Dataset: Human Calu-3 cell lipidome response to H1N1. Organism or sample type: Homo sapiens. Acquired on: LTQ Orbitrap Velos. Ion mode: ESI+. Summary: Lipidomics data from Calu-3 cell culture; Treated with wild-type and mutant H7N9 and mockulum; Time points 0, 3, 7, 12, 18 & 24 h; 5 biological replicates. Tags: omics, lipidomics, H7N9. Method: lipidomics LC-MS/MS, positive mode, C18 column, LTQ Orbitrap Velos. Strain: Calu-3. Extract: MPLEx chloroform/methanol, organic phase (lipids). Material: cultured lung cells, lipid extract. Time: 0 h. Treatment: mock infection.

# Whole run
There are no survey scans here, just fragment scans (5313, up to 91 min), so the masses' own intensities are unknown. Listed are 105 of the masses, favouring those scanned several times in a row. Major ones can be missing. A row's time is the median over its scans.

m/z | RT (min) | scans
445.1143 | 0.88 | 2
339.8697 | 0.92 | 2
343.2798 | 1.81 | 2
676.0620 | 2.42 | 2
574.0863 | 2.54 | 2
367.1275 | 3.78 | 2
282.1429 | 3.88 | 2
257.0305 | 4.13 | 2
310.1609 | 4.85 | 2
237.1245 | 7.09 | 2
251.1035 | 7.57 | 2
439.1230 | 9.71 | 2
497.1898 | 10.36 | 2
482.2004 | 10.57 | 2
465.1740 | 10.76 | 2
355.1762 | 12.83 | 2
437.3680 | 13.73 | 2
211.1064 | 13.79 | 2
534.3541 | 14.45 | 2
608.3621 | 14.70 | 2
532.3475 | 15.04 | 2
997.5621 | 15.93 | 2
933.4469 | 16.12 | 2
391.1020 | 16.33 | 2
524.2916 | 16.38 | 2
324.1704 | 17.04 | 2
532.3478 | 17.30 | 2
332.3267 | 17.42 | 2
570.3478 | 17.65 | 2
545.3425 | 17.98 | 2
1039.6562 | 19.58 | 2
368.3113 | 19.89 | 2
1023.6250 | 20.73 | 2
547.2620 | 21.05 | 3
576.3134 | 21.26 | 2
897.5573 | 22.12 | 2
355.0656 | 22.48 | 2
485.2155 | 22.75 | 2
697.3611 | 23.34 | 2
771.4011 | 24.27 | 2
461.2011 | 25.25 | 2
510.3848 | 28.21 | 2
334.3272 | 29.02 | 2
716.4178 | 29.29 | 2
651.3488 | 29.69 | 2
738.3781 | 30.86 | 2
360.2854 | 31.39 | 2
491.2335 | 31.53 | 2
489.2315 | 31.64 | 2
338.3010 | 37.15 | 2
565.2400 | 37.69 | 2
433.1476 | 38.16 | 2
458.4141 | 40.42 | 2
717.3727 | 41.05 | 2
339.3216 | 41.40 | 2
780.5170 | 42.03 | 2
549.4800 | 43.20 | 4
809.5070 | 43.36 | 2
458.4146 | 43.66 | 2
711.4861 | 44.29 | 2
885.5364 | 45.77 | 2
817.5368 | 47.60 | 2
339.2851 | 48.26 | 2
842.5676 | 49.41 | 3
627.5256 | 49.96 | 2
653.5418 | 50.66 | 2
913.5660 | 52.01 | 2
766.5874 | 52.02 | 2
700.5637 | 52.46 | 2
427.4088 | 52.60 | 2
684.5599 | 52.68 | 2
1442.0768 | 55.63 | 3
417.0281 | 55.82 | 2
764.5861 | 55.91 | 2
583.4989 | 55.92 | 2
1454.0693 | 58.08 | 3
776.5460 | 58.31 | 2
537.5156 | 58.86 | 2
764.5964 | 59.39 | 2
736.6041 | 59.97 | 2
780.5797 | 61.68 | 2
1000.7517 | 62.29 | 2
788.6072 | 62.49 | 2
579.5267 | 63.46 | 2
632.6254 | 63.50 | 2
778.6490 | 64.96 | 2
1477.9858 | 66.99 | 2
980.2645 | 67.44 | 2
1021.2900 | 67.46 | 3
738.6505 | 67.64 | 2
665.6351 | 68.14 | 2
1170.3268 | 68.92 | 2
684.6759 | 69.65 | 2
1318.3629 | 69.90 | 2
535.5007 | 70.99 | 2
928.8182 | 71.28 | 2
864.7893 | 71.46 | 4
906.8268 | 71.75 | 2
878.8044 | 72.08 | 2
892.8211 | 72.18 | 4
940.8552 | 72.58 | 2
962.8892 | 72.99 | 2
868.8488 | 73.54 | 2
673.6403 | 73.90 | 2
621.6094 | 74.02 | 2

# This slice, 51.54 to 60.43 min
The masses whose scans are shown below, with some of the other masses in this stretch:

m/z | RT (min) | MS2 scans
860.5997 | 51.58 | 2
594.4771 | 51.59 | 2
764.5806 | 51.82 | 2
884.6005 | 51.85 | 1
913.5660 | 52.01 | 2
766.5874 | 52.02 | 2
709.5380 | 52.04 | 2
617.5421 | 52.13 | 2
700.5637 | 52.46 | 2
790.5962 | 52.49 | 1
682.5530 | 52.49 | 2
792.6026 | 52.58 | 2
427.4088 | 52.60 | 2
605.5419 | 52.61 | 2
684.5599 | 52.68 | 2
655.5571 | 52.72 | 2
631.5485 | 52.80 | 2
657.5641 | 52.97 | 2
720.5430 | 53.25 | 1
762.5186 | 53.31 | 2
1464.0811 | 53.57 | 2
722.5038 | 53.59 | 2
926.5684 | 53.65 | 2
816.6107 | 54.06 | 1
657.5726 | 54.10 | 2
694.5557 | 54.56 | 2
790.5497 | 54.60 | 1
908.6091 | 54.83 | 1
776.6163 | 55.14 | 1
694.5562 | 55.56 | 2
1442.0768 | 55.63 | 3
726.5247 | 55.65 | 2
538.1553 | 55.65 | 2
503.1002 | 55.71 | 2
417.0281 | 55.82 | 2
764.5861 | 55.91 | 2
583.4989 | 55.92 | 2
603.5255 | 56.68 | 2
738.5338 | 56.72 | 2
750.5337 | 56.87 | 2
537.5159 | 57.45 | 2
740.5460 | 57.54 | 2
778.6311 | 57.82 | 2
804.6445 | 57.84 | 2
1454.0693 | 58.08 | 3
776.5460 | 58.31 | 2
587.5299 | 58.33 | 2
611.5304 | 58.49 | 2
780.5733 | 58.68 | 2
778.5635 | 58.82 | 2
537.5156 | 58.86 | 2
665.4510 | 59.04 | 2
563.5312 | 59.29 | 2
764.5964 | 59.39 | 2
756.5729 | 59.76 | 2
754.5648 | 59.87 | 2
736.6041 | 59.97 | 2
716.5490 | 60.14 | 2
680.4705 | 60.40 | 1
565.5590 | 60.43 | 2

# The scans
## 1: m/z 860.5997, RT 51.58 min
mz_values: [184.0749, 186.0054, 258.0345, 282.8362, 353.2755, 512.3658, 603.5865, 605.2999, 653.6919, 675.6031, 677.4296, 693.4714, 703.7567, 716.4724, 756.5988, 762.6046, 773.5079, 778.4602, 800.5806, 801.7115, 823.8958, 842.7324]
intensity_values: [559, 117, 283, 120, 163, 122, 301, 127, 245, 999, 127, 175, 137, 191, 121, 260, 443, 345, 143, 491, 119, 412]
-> Best ion formula, uncertain: C46H87NO11P+.

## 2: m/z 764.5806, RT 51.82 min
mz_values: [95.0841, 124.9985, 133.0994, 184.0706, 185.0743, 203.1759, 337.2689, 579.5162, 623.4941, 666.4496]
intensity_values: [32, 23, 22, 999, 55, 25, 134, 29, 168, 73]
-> Best ion formula, uncertain: C41H83NO9P+. This scan alone may not settle the call.

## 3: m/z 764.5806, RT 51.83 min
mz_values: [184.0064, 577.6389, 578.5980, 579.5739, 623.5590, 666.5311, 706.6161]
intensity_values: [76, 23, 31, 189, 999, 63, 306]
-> Best ion formula, uncertain: C41H83NO9P+. Estimated probability 0.86.
Peaks: m/z 623.5590 C39H75O5+ | m/z 579.5739 C38H75O3+

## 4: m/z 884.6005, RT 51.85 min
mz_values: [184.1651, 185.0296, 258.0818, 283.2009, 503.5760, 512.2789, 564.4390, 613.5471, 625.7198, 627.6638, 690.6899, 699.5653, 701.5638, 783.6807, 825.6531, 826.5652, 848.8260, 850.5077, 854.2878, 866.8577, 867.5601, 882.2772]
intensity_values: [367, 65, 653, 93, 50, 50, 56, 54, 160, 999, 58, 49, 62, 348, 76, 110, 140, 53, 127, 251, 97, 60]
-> Best ion formula, uncertain: C48H87NO11P+. This scan alone may not settle the call.

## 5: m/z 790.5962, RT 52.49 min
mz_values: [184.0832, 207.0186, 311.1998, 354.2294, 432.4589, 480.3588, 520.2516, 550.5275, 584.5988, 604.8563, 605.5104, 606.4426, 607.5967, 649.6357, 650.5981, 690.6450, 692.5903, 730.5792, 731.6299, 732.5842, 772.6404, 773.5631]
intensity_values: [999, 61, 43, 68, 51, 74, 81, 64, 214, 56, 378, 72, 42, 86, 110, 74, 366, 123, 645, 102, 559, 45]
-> Best ion formula, uncertain: C43H85NO9P+. This scan alone may not settle the call.

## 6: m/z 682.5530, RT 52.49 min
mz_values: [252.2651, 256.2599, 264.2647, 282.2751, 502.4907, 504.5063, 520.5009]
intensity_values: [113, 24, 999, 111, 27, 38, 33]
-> Likely inorganic or metal-containing ion. This scan alone may not settle the call. Estimated probability 0.78.

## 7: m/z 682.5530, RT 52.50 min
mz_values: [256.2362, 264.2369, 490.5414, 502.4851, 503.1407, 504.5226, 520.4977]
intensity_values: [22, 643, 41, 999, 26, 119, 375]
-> Likely inorganic or metal-containing ion. This scan alone may not settle the call. Estimated probability 0.78.

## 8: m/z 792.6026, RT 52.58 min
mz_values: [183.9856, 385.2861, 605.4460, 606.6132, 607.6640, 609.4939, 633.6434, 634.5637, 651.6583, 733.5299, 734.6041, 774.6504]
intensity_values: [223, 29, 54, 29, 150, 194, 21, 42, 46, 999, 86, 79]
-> Best ion formula, uncertain: C43H85NO9P+. What was isolated is the M+2 isotope of that ion.

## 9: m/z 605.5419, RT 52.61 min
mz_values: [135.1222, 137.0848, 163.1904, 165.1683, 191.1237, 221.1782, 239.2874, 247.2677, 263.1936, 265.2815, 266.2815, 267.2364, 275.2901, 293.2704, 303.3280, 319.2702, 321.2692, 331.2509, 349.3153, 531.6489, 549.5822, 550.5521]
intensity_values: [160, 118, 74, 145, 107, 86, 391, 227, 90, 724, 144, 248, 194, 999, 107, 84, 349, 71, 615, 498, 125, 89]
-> Best ion formula, uncertain: C39H71O4+. What was isolated is the M+2 isotope of that ion.

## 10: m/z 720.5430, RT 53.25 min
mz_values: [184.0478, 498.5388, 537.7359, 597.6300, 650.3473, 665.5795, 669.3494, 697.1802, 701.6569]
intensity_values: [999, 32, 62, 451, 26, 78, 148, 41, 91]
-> Best ion formula, uncertain: C42H74NO8+. This scan alone may not settle the call. Much of the strong signal is not assigned to this ion.

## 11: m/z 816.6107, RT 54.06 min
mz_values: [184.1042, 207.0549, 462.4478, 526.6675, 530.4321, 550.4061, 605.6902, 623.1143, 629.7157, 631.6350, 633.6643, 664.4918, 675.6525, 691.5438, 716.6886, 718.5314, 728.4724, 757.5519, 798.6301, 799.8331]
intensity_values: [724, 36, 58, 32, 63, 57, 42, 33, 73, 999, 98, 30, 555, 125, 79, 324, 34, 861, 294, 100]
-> Best ion formula, uncertain: C45H87NO9P+. This scan alone may not settle the call.

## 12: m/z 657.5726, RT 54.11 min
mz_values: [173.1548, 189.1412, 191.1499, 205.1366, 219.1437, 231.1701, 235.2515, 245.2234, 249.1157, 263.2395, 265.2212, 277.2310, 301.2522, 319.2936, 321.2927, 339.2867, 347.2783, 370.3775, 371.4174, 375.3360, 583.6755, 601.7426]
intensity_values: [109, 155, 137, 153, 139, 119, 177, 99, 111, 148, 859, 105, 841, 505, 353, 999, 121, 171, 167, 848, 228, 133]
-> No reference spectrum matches. Formula: undetermined.

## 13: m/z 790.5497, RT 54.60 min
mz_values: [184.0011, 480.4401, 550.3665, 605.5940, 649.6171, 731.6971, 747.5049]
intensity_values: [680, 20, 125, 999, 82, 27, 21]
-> Best ion formula, uncertain: C42H79NO10P+. What was isolated is the M+2 isotope of that ion.

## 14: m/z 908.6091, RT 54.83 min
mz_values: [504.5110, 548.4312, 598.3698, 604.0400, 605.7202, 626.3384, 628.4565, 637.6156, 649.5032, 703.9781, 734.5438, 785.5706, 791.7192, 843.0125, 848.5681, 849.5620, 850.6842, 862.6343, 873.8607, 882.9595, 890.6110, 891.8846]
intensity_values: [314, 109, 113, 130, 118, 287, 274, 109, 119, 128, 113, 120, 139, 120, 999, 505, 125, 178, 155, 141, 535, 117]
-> Best ion formula, uncertain: C50H86NO13+. Estimated probability 0.55.
Peaks: m/z 849.5620 C47H79NO12+• | m/z 848.5681 C48H80O12+• | m/z 734.5438 C39H76NO11+ | m/z 649.5032 C39H69O7+ | m/z 628.4565 C38H62NO6+ | m/z 598.3698 C32H54O10+• | m/z 548.4312 C33H58NO5+ | m/z 504.5110 C34H66NO+

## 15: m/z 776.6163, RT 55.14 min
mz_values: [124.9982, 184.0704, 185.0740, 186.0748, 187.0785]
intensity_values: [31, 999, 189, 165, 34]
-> Best ion formula, uncertain: C43H87NO8P+. This scan alone may not settle the call.

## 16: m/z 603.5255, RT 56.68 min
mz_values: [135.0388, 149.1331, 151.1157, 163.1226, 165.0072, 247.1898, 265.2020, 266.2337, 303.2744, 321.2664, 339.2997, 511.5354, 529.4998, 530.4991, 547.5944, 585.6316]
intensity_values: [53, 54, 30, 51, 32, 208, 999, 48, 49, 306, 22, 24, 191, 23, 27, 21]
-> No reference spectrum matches. Formula: undetermined. Low-mass fragments fit 163.1226 C10H15N2+, 149.1331 C11H17+.

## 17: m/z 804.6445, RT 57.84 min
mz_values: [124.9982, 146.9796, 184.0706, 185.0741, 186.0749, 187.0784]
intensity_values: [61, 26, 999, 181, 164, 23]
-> Ion formula C45H91NO8P+; adduct and structure open.

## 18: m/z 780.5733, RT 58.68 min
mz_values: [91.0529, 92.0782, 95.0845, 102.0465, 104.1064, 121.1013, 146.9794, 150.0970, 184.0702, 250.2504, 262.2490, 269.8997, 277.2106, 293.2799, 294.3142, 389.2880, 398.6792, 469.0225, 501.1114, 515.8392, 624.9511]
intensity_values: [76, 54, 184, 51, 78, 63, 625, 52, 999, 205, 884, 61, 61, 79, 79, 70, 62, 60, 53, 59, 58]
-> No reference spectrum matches. Formula: undetermined. Low-mass fragments fit 121.1013 C9H13+, 104.1064 C5H14NO+.

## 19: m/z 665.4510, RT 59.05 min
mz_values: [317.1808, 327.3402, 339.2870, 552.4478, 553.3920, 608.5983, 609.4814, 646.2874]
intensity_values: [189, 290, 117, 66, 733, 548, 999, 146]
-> Best ion formula, uncertain: C42H64O4P+. What was isolated is the M+2 isotope of that ion.

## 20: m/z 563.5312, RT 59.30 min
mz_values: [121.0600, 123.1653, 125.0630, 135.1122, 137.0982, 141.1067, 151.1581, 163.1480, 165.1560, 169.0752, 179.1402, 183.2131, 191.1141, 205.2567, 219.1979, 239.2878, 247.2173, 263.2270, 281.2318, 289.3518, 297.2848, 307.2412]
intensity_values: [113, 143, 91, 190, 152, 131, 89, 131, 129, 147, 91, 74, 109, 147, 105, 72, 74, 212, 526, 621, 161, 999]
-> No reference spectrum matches. Formula: undetermined. Low-mass fragments fit 163.1480 C12H19+, 135.1122 C5H15N2O2+.

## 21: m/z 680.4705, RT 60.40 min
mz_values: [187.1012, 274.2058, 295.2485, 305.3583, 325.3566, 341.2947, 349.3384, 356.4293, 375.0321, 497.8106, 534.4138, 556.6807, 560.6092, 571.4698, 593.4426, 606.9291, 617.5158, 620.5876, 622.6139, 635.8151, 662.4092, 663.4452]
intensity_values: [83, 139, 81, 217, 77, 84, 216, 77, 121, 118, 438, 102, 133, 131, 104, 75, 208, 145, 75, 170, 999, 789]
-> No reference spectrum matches. Formula: undetermined. Neutral losses: NH3 to 663.4452, C6H10O4 to 534.4138.

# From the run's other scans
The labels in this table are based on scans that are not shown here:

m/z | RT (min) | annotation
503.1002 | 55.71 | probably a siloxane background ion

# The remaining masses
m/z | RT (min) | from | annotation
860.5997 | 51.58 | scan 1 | tentatively C46H87NO11P+
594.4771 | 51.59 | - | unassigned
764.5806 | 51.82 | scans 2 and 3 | tentatively C41H83NO9P+
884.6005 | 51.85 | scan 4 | tentatively C48H87NO11P+
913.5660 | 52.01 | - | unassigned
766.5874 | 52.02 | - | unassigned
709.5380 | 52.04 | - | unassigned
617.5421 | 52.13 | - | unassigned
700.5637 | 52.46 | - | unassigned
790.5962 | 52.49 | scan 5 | tentatively C43H85NO9P+
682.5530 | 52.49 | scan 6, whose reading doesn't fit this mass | unassigned
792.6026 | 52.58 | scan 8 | perhaps an isotope peak of C43H85NO9P+
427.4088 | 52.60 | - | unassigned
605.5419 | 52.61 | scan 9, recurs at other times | perhaps an isotope peak of C39H71O4+ (perhaps background, or a peak's tail)
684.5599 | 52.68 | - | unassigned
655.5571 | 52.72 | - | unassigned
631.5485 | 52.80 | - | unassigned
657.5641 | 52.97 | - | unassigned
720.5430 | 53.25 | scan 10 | tentatively C42H74NO8+ (the spectrum may be mixed)
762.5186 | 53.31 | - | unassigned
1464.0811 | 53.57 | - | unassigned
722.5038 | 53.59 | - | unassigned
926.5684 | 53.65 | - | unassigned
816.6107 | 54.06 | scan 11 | tentatively C45H87NO9P+
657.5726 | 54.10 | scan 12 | unassigned
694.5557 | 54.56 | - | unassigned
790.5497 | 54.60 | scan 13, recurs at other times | perhaps an isotope peak of C42H79NO10P+ (perhaps background, or a peak's tail)
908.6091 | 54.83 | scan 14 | tentatively C50H86NO13+
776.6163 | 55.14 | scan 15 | tentatively C43H87NO8P+
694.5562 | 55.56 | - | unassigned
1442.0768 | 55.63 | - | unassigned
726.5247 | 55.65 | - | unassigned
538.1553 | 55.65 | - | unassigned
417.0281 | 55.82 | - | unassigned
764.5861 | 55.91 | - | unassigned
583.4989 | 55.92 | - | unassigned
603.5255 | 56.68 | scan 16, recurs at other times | unassigned (perhaps background, or a peak's tail)
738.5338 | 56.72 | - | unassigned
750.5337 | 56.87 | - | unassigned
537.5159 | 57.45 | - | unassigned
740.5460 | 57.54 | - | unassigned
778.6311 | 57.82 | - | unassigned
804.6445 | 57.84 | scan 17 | probably C45H91NO8P+
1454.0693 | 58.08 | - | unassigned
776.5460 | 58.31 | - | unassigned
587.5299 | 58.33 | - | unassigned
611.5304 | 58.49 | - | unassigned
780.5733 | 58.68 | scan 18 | unassigned
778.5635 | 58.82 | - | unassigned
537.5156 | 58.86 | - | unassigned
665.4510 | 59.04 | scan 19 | perhaps an isotope peak of C42H64O4P+
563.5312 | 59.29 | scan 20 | unassigned
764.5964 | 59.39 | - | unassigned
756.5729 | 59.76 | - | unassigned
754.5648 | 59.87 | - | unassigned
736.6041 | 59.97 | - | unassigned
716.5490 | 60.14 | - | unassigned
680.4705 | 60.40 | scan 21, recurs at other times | unassigned (perhaps background, or a peak's tail)
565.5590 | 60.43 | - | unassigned